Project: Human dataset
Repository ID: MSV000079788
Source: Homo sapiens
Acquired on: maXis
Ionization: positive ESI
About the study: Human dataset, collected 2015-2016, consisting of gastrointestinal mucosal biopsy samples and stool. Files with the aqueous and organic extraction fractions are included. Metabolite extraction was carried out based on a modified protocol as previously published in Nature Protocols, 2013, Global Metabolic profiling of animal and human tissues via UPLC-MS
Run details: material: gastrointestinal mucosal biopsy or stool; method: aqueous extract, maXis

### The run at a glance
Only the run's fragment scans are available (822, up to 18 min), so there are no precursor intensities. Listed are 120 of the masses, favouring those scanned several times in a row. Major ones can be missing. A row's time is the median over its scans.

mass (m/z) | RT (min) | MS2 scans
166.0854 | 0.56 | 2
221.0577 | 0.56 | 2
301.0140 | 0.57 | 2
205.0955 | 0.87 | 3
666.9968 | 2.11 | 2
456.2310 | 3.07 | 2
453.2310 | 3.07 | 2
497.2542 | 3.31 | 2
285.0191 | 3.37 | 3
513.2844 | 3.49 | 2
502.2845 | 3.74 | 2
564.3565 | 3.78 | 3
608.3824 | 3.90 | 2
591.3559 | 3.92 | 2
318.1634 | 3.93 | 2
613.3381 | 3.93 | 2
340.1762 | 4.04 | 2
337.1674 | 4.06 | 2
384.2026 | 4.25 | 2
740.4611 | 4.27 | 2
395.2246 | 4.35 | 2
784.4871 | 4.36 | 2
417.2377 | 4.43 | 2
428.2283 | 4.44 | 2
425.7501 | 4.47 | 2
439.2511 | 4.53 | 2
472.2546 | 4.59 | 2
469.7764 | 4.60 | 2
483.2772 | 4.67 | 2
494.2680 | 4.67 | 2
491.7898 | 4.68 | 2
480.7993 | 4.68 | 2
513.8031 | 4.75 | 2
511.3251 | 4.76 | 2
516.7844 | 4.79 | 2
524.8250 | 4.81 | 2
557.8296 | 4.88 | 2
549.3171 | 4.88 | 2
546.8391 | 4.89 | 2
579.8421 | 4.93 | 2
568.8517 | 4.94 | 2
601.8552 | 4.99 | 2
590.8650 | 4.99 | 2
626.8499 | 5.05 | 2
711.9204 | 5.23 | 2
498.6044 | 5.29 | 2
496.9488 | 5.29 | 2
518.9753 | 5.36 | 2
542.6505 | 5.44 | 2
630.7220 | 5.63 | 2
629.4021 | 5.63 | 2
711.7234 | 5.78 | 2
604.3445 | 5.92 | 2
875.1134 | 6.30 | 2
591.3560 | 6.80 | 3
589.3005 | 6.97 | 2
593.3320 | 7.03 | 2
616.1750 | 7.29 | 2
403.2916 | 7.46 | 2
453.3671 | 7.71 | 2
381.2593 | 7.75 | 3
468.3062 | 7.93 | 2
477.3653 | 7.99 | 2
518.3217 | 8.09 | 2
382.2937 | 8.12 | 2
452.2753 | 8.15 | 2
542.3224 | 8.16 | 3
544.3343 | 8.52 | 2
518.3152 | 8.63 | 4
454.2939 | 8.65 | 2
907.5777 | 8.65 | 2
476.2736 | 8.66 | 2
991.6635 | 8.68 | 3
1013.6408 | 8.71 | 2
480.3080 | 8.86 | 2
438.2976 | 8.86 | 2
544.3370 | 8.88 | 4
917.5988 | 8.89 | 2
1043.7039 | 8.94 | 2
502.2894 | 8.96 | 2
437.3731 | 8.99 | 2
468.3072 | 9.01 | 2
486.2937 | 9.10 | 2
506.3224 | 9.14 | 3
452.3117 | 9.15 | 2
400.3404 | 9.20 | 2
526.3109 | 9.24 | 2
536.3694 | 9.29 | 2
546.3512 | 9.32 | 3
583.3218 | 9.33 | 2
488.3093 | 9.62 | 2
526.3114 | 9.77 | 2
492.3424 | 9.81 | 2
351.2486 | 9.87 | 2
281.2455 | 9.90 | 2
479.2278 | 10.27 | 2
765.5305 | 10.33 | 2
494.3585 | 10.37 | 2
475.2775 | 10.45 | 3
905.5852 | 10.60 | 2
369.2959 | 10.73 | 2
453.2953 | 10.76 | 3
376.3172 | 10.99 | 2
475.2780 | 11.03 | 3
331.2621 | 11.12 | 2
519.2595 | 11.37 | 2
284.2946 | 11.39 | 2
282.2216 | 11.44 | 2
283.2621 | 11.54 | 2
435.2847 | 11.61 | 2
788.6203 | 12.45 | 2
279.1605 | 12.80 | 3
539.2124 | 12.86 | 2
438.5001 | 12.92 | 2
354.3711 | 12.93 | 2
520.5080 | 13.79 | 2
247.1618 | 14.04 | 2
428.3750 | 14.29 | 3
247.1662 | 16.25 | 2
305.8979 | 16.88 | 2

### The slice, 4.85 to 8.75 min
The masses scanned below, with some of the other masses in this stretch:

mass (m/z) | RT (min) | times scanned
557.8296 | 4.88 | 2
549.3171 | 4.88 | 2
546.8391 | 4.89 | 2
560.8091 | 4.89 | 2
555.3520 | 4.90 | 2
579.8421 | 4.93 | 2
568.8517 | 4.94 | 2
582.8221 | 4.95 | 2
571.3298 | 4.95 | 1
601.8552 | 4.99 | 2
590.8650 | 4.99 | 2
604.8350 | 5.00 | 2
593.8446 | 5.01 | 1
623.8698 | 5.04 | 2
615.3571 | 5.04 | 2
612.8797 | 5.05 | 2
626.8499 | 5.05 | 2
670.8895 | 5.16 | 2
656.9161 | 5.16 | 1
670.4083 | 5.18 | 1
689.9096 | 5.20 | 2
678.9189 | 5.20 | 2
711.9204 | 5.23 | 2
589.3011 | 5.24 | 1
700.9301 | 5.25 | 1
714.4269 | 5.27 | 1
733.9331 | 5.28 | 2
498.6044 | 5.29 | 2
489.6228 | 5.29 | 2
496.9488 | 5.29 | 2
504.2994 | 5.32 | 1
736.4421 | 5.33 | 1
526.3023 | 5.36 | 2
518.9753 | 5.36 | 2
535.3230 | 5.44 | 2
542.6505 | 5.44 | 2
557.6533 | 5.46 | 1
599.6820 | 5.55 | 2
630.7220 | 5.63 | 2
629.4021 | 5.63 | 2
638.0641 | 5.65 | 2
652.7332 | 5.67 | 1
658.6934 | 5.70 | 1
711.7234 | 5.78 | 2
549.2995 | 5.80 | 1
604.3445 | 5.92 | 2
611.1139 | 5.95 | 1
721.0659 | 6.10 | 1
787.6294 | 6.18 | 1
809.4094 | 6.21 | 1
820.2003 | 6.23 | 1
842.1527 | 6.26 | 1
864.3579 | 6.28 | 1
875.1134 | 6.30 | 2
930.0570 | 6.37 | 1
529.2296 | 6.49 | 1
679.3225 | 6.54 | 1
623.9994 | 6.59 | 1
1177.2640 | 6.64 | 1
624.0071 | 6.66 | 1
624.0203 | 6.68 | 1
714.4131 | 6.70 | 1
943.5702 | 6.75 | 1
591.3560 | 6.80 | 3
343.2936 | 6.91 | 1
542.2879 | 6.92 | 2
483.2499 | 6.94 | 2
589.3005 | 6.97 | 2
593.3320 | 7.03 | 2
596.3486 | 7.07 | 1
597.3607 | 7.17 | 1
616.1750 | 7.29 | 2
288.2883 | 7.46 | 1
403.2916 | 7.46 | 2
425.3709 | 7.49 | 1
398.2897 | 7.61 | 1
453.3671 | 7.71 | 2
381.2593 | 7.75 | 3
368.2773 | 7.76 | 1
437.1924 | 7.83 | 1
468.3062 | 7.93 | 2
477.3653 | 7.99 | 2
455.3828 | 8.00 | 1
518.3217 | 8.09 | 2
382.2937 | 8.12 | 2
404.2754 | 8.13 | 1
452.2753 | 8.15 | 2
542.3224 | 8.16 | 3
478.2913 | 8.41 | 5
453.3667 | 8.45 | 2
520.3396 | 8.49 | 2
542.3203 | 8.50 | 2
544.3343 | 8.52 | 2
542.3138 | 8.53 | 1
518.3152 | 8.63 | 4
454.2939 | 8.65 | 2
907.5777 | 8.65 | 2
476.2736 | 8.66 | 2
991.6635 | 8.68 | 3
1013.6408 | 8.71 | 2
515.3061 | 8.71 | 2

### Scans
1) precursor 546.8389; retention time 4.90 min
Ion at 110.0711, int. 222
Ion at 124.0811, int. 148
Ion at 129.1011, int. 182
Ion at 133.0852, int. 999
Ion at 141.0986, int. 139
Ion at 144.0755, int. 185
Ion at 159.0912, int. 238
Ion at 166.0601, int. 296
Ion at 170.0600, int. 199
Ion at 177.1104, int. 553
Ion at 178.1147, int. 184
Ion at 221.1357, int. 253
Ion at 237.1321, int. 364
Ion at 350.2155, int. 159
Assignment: No confident formula. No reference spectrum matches.

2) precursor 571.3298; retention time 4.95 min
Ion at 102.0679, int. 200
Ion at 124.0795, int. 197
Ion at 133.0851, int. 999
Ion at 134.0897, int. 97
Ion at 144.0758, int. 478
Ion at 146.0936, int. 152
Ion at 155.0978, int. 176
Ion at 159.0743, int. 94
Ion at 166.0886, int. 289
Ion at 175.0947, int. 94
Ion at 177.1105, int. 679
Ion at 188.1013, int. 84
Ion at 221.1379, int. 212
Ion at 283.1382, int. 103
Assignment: Ion formula probably C26H51O13+. A better scan would help confirm this.
Peak assignments:
133.0851 = C6H13O3+
175.0947 = C8H15O4+
177.1105 = C8H17O4+
221.1379 = C10H21O5+
283.1382 = C11H23O8+

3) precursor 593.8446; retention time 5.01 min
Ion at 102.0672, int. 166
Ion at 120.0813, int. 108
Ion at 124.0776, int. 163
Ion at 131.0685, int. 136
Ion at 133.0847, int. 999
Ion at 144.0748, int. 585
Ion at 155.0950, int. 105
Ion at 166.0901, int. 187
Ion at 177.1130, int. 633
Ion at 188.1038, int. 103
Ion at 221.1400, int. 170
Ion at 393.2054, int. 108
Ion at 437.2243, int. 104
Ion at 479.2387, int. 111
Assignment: By mass alone: 144.0748 C5H10N3O2+, 120.0813 C8H10N+. No confident formula. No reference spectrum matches.

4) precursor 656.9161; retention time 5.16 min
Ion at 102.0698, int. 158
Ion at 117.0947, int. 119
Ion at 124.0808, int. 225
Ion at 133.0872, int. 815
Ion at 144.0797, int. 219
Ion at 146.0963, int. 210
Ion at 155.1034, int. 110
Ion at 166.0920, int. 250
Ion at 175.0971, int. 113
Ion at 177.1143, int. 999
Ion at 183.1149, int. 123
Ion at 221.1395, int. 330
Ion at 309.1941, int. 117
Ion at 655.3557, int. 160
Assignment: By mass alone: 146.0963 C10H12N+. No confident formula. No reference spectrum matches.

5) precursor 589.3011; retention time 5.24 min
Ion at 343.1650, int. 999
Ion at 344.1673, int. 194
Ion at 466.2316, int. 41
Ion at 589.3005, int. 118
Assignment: [M+H]+ of C33H40N4O6; best candidate, uncertain: C=CC1=C(C)C(CC2=NC(=Cc3[nH]c(CC4NC(=O)C(C)=C4CC)c(C)c3CCC(=O)O)C(CCC(=O)O)=C2C)NC1=O. Class: Tetrapyrroles and derivatives.
Structure candidates for C33H40N4O6 [M+H]+, most likely first:
59% C=CC1=C(C)C(CC2=NC(=Cc3[nH]c(CC4NC(=O)C(C)=C4CC)c(C)c3CCC(=O)O)C(CCC(=O)O)=C2C)NC1=O
41% not listed

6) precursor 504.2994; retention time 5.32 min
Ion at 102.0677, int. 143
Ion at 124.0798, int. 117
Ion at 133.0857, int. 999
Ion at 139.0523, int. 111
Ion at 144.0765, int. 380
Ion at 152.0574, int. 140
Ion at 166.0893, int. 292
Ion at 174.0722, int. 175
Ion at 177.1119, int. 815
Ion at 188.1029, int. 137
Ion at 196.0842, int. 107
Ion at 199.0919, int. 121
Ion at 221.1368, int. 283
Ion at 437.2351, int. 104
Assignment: Ion C21H46NO12+, likely [M+NH4]+ of C21H42O12; structure open. A better scan would help confirm this.
Structure candidates for C21H42O12 [M+NH4]+, most likely first:
25% COC(=O)COCCOCCOCCOCCOCCOCCOCCOCCOCCO
21% O=C(O)CCOCCOCCOCCOCCOCCOCCOCCOCCOCCO
54% not listed
Peak assignments:
133.0857 = C6H13O3+
139.0523 = C11H7+
177.1119 = C8H17O4+
221.1368 = C10H21O5+
437.2351 = C20H37O10+

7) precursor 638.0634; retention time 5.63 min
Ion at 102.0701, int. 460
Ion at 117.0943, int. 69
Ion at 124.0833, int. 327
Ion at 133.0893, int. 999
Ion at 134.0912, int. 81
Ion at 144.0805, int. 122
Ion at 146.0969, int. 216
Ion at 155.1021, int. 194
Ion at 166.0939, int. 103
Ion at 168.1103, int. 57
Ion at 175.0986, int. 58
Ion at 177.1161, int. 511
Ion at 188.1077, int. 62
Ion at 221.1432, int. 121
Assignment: By mass alone: 146.0969 C10H12N+, 144.0805 C10H10N+. No confident formula. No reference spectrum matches.

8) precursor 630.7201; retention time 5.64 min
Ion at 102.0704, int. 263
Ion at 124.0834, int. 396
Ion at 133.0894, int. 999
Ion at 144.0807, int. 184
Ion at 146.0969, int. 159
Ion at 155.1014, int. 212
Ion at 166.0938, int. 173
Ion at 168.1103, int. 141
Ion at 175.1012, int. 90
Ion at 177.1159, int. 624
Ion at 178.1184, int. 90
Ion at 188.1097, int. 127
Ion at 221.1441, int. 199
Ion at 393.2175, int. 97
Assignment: By mass alone: 146.0969 C10H12N+, 144.0807 C10H10N+. No confident formula. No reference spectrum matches.

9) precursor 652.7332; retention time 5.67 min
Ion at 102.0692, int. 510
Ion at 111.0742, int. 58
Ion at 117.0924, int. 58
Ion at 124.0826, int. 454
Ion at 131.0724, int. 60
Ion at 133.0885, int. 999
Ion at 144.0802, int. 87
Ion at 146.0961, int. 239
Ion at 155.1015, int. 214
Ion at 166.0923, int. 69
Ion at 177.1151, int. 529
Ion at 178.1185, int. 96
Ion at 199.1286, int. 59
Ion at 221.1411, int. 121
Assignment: By mass alone: 146.0961 C10H12N+, 144.0802 C10H10N+. No confident formula. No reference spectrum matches.

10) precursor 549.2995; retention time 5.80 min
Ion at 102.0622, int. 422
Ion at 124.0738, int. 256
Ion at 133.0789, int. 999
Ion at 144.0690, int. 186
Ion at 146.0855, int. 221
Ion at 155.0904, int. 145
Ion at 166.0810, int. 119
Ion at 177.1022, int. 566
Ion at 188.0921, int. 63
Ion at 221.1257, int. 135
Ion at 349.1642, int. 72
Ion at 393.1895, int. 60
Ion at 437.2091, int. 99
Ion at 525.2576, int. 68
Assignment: Ion formula probably C28H47NaO7P+. This ion alone may not settle the call.

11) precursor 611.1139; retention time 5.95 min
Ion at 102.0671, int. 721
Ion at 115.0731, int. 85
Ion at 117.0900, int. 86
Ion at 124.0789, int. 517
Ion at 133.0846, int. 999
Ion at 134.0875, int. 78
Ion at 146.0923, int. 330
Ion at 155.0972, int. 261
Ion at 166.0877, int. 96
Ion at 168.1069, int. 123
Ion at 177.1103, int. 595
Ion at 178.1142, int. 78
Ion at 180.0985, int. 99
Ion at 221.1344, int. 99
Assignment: Candidate ion formulas, none certain: C29H22F3N4O6S+, score 0.11. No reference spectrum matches.

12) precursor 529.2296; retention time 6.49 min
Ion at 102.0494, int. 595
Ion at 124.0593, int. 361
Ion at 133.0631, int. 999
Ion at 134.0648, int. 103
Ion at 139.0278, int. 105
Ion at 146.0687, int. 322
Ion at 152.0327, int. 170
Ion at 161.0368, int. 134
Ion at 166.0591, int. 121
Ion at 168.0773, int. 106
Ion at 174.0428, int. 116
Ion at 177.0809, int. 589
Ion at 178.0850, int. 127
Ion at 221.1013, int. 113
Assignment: Ion formula probably C24H43KO8P+. This ion alone may not settle the call.

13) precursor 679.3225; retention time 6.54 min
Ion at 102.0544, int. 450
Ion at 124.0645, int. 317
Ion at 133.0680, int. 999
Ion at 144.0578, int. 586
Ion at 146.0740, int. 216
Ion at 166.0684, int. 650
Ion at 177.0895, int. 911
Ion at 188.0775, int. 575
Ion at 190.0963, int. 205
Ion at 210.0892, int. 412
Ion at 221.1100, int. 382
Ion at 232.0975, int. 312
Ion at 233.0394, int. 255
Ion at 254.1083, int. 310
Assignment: By mass alone: 102.0544 C4H8NO2+. No confident formula. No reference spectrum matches.

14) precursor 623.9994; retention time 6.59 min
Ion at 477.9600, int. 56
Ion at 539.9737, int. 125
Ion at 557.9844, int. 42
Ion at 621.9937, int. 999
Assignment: Reads as inorganic or metal-containing ion.

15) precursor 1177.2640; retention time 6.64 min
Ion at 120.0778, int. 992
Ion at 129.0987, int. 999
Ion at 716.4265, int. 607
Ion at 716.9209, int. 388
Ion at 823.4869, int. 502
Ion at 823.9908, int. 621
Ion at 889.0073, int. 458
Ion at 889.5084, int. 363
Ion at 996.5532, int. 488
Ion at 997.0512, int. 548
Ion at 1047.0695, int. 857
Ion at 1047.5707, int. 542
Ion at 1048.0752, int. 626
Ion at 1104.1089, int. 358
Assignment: No confident formula. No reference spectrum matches.

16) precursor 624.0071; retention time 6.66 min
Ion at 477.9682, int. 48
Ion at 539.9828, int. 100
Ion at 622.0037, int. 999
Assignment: Reads as inorganic or metal-containing ion.

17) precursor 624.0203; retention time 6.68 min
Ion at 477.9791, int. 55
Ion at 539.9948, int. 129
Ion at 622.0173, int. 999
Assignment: Reads as inorganic or metal-containing ion.

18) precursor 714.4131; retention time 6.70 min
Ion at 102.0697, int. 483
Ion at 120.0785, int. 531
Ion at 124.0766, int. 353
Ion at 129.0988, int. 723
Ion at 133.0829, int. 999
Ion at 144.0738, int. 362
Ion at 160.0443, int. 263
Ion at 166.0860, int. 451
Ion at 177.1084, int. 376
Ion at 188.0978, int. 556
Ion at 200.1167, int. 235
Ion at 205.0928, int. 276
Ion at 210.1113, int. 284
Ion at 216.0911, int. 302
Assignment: By mass alone: 124.0766 C7H10NO+. No confident formula. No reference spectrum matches.

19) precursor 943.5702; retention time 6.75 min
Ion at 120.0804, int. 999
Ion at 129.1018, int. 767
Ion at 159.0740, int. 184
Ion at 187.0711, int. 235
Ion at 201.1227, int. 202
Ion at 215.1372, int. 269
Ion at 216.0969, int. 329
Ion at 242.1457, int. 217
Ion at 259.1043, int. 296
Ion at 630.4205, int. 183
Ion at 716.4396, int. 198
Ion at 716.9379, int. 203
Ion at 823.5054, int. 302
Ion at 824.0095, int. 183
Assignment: By mass alone: 120.0804 C8H10N+. Possible markers: 120.0804 (phenylalanine immonium). No confident formula. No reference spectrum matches.

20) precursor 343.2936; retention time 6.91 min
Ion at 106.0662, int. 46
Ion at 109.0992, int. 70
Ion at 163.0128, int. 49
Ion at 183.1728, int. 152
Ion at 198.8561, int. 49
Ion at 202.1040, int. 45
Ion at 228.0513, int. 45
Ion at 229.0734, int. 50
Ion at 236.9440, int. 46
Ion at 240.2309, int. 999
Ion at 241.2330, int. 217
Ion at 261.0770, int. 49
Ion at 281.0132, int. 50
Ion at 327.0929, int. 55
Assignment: Ion formula probably C19H39N2O3+.
Peak assignments:
106.0662 = C7H8N+
183.1728 = C12H23O+
240.2309 = C15H30NO+

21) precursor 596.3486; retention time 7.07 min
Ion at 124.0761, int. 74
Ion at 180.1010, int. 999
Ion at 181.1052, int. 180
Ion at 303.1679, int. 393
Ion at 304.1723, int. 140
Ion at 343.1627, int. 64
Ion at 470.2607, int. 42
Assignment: Tentatively the lipid PE 23:1;O2 (C28H54NO10P, [M+H]+). A better scan would help confirm this.
Peak assignments:
124.0761 = C7H10NO+
180.1010 = C10H14NO2+

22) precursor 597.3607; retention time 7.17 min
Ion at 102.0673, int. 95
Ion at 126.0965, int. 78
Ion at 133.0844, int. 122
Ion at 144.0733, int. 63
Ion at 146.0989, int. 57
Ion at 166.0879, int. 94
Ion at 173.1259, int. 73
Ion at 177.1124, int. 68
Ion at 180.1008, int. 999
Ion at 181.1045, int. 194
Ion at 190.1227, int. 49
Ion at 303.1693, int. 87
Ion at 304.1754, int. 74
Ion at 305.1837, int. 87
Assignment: [M+H]+ of C33H48N4O6; best candidate, uncertain: Stercobilinogen, CCC1C(=O)NC(Cc2[nH]c(Cc3[nH]c(CC4NC(=O)C(C)C4CC)c(C)c3CCC(=O)O)c(CCC(=O)O)c2C)C1C. A better scan would help confirm this.
Structure candidates for C33H48N4O6 [M+H]+, most likely first:
65% Stercobilinogen, CCC1C(=O)NC(Cc2[nH]c(Cc3[nH]c(CC4NC(=O)C(C)C4CC)c(C)c3CCC(=O)O)c(CCC(=O)O)c2C)C1C
35% not listed
Peak assignments:
180.1008 = C10H14NO2+
190.1227 = C12H16NO+
303.1693 = C17H23N2O3+
304.1754 = C14H26NO6+

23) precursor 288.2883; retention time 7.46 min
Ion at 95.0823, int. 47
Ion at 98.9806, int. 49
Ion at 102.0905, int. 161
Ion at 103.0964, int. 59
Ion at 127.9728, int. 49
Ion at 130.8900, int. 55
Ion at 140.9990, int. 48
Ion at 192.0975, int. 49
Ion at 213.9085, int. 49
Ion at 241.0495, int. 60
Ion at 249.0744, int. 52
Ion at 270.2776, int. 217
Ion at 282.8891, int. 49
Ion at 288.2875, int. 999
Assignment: Ion formula probably C17H38NO2+.

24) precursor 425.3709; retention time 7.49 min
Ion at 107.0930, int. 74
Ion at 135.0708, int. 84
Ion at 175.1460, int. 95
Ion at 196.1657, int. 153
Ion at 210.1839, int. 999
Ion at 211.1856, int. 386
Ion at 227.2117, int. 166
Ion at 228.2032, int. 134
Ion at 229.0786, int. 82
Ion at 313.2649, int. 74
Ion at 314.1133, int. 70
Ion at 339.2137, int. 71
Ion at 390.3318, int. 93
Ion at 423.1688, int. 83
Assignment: Ion formula probably C25H49N2O3+. A better scan would help confirm this.
Peak assignments:
175.1460 = C13H19+
210.1839 = C13H24NO+
227.2117 = C13H27N2O+
390.3318 = C25H44NO2+ loss of H2O + NH3

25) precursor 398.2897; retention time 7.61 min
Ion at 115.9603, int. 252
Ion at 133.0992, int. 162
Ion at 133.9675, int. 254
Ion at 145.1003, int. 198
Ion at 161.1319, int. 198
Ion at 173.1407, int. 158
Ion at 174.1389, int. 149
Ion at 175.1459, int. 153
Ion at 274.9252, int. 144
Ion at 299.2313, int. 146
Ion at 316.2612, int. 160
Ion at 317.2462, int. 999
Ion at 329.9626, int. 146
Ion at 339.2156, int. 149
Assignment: Ion formula probably C22H40NO5+. Some main peaks are unassigned, so the spectrum may be mixed.

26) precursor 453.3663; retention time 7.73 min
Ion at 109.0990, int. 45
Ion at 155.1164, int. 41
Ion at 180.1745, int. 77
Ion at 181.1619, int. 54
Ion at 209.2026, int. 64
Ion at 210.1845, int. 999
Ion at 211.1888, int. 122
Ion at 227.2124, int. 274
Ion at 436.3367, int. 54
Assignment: Ion formula probably C26H49N2O4+. A better scan would help confirm this.
Peak assignments:
155.1164 = C8H15N2O+
180.1745 = C12H22N+
210.1845 = C13H24NO+
227.2124 = C13H27N2O+
436.3367 = C26H46NO4+ loss of NH3

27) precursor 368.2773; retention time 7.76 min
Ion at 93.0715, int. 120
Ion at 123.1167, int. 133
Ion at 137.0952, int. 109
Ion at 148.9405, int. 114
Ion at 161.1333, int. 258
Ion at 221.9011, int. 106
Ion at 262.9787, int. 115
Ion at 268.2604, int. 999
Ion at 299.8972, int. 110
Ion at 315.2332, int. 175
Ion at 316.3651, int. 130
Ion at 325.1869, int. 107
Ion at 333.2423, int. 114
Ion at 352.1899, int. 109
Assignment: Neutral losses: H2O + NH3 to 333.2423. By mass alone: 123.1167 C9H15+. Candidate ion formulas, none certain: C21H38NO4+, score 0.24. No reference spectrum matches.

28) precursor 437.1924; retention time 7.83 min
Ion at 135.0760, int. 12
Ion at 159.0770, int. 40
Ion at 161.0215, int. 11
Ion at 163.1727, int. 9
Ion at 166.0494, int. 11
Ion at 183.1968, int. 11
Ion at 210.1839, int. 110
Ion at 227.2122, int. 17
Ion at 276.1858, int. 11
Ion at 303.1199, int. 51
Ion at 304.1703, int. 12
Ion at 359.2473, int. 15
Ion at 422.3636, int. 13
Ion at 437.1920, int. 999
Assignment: Ion formula probably C24H30NaO6+. A better scan would help confirm this.

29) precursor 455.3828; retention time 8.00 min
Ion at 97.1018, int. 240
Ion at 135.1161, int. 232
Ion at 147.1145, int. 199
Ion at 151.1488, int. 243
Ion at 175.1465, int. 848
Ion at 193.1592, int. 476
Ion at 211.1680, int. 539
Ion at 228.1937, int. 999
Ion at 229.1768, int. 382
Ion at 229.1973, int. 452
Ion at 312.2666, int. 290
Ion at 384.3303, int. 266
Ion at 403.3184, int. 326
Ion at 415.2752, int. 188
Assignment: Possibly a dimer of the ion at 228.1937. By mass alone: 151.1488 C11H19+, 97.1018 C7H13+. Candidate ion formulas, none certain: C26H51N2O4+, score 0.33. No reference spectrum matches.

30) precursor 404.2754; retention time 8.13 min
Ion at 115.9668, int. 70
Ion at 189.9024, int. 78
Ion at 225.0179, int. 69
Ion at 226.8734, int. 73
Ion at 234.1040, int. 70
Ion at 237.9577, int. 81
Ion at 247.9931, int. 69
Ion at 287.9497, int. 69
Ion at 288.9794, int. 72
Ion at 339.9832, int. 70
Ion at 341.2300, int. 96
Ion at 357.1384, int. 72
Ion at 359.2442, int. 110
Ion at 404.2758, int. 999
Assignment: Ion formula probably C22H39NNaO4+. This ion alone may not settle the call.

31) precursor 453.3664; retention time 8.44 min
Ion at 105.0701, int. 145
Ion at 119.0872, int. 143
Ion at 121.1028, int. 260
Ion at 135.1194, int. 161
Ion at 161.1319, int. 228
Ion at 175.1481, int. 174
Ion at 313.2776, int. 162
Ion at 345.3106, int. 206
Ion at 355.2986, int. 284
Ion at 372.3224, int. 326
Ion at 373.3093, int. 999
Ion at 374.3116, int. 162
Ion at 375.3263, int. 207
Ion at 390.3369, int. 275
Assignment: By mass alone: 161.1319 C12H17+, 105.0701 C8H9+. Candidate ion formulas, none certain: C26H49N2O4+, score 0.20. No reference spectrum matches.

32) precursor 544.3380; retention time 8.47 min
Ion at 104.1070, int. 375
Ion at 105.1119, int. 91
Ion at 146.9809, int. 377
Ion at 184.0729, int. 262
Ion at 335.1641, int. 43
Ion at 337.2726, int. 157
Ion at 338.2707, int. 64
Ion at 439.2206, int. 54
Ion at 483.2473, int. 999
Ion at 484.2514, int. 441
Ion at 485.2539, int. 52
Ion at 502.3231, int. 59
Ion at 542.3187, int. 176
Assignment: Composition C28H51NO7P+; not identified further. Some main peaks are unassigned, so the spectrum may be mixed.

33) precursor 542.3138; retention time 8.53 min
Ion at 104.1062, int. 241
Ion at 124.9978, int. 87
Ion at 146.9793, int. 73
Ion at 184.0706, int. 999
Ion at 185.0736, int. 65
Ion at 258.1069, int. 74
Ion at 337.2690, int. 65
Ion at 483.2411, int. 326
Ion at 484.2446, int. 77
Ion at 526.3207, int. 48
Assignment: Neutral losses: C3H9N to 483.2411. By mass alone: 104.1062 C5H14NO+. Possible markers: 104.1062 (choline). No confident formula. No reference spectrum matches.

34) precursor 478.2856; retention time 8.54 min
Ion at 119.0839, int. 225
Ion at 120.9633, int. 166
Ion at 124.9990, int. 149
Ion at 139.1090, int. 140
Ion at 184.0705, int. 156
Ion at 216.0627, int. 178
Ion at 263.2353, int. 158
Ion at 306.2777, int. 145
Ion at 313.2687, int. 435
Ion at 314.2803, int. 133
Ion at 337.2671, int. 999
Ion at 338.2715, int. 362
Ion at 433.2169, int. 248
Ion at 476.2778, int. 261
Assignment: Neutral losses: C2H8NO4P to 337.2671. No confident formula. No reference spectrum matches.

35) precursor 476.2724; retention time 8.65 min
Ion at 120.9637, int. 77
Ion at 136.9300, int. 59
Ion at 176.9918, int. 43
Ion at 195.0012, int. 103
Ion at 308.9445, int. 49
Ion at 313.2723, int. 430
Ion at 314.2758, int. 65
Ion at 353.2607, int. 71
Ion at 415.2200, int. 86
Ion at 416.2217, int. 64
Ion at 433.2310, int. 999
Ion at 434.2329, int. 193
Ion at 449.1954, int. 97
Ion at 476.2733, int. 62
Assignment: Probably LPE 16:0, C21H44NO7P, as [M+Na]+.
Peak assignments:
176.9918 = C3H7NaO5P+
195.0012 = C3H9NaO6P+
313.2723 = C19H37O3+
415.2200 = C19H37NaO6P+ loss of C2H7NO
433.2310 = C19H39NaO7P+ loss of C2H5N
476.2733 = C21H44NNaO7P+ precursor

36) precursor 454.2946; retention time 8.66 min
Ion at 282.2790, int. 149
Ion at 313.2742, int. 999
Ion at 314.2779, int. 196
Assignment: Elutes with scan 35, and the two masses fit one molecule, C21H44NO7P, as [M+Na]+ there and [M+H]+ here. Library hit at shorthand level: LPE 16:0 | C21H44NO7P | [M+H]+. Branching and the place of the chain on the backbone are not determined. Class: lysophosphatidylethanolamine.
Peak assignments:
282.2790 = C18H36NO+
313.2742 = C19H37O3+

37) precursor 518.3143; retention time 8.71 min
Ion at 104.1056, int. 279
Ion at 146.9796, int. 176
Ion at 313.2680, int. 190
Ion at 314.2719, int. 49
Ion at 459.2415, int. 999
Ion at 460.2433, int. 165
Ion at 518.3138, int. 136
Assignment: Neutral losses: C3H9N to 459.2415. By mass alone: 104.1056 C5H14NO+. Possible markers: 104.1056 (choline). No confident formula. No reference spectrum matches.

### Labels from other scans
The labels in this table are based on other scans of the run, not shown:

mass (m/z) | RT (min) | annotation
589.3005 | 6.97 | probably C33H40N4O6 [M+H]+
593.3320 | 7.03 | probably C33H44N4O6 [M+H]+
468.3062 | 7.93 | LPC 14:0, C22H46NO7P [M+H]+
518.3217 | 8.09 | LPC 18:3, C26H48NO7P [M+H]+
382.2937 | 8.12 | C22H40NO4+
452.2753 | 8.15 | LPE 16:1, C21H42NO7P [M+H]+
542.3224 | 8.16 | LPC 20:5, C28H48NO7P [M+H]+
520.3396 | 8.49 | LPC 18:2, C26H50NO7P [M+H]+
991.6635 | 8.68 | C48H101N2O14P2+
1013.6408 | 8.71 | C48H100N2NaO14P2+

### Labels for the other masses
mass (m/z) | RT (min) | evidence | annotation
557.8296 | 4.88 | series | likely an ethoxylated polymer, in a series with steps of C2H4O
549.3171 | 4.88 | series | likely an ethoxylated polymer, in a series with steps of C2H4O
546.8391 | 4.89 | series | likely an ethoxylated polymer, in a series with steps of C2H4O
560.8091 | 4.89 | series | likely an ethoxylated polymer, in a series with steps of C2H4O
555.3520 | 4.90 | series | likely an ethoxylated polymer, in a series with steps of C2H4O
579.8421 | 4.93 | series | likely an ethoxylated polymer, in a series with steps of C2H4O
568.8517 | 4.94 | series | likely an ethoxylated polymer, in a series with steps of C2H4O
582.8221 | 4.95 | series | likely an ethoxylated polymer, in a series with steps of C2H4O
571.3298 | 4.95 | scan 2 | tentatively C26H51O13+, in a PEG-type series, so probably a contaminant
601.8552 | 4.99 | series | likely an ethoxylated polymer, in a series with steps of C2H4O
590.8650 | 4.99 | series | likely an ethoxylated polymer, in a series with steps of C2H4O
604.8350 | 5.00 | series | likely an ethoxylated polymer, in a series with steps of C2H4O
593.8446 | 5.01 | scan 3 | unlabelled
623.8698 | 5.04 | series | likely an ethoxylated polymer, in a series with steps of C2H4O
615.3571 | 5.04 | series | likely an ethoxylated polymer, in a series with steps of C2H4O
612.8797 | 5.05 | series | likely an ethoxylated polymer, in a series with steps of C2H4O
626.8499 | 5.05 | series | likely an ethoxylated polymer, in a series with steps of C2H4O
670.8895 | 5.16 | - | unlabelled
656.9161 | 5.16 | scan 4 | unlabelled
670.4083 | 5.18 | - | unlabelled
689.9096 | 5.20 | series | likely an ethoxylated polymer, in a series with steps of C2H4O
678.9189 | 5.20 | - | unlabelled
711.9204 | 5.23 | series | likely an ethoxylated polymer, in a series with steps of C2H4O
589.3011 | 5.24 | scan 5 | tentatively C=CC1=C(C)C(CC2=NC(=Cc3[nH]c(CC4NC(=O)C(C)=C4CC)c(C)c3CCC(=O)O)C(CCC(=O)O)=C2C)NC1=O, C33H40N4O6 [M+H]+
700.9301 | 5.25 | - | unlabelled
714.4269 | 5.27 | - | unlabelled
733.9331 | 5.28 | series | likely an ethoxylated polymer, in a series with steps of C2H4O
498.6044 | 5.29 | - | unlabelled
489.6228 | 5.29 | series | likely an ethoxylated polymer, in a series with steps of C2H4O
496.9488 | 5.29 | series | likely an ethoxylated polymer, in a series with steps of C2H4O
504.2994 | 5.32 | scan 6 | probably C21H42O12 [M+NH4]+, in a PEG-type series, so probably a contaminant
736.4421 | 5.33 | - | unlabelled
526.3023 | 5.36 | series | likely an ethoxylated polymer, in a series with steps of C2H4O
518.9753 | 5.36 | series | likely an ethoxylated polymer, in a series with steps of C2H4O
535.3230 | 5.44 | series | likely an ethoxylated polymer, in a series with steps of C2H4O
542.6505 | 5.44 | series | likely an ethoxylated polymer, in a series with steps of C2H4O
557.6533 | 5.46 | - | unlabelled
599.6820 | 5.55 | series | likely an ethoxylated polymer, in a series with steps of C2H4O
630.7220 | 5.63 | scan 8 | unlabelled
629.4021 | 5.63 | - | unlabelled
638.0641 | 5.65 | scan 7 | unlabelled
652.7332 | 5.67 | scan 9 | unlabelled
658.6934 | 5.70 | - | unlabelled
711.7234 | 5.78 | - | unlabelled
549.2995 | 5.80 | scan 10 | tentatively C28H47NaO7P+
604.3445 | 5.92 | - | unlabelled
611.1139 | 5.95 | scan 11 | unlabelled
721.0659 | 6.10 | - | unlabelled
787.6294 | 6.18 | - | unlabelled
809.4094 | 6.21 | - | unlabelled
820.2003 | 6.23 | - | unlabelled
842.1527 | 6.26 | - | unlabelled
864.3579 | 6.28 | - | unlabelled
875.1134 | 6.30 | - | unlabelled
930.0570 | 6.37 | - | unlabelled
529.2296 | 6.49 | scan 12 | tentatively C24H43KO8P+
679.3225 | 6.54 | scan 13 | unlabelled
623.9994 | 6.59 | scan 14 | probably an inorganic or metal-containing ion
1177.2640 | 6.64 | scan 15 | unlabelled
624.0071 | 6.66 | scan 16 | probably an inorganic or metal-containing ion
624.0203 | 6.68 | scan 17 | probably an inorganic or metal-containing ion
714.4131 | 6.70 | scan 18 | unlabelled
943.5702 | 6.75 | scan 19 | unlabelled
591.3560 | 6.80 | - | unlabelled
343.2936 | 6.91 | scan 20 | tentatively C19H39N2O3+
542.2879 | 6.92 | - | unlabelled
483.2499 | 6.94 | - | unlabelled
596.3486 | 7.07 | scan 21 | tentatively PE 23:1;O2, C28H54NO10P [M+H]+
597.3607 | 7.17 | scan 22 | tentatively Stercobilinogen, C33H48N4O6 [M+H]+
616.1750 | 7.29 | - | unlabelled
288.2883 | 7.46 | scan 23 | tentatively C17H38NO2+
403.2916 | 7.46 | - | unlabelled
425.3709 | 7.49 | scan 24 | tentatively C25H49N2O3+
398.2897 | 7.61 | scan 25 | tentatively C22H40NO5+ (the spectrum may be mixed)
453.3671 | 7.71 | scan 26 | tentatively C26H49N2O4+
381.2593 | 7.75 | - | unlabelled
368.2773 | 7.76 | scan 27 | unlabelled
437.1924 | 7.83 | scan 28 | tentatively C24H30NaO6+
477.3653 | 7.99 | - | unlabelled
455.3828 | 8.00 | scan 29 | unlabelled
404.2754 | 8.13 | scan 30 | tentatively C22H39NNaO4+
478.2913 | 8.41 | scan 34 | unlabelled
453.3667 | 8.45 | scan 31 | unlabelled
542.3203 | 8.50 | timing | probably [M+Na]+ of the molecule that gives 520.3396 (LPC 18:2)
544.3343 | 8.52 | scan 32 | probably C28H51NO7P+ (the spectrum may be mixed)
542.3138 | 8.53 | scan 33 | unlabelled
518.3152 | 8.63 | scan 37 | unlabelled
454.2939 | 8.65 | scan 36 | putatively LPE 16:0, C21H44NO7P [M+H]+
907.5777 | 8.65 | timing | probably [2M+H]+ of the molecule that gives 454.2939 (putatively LPE 16:0)
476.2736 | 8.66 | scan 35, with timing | probably [M+Na]+ of the molecule that gives 454.2939 (putatively LPE 16:0)
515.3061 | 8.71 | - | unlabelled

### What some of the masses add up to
- At 8.49 min, 2 masses probably come from one molecule, LPC 18:2 (C26H50NO7P): 520.3396 [M+H]+ and 542.3203 [M+Na]+.
- At 8.65 min, 3 masses probably come from one molecule, putatively LPE 16:0 (C21H44NO7P): 454.2939 [M+H]+, 476.2736 [M+Na]+ and 907.5777 [2M+H]+.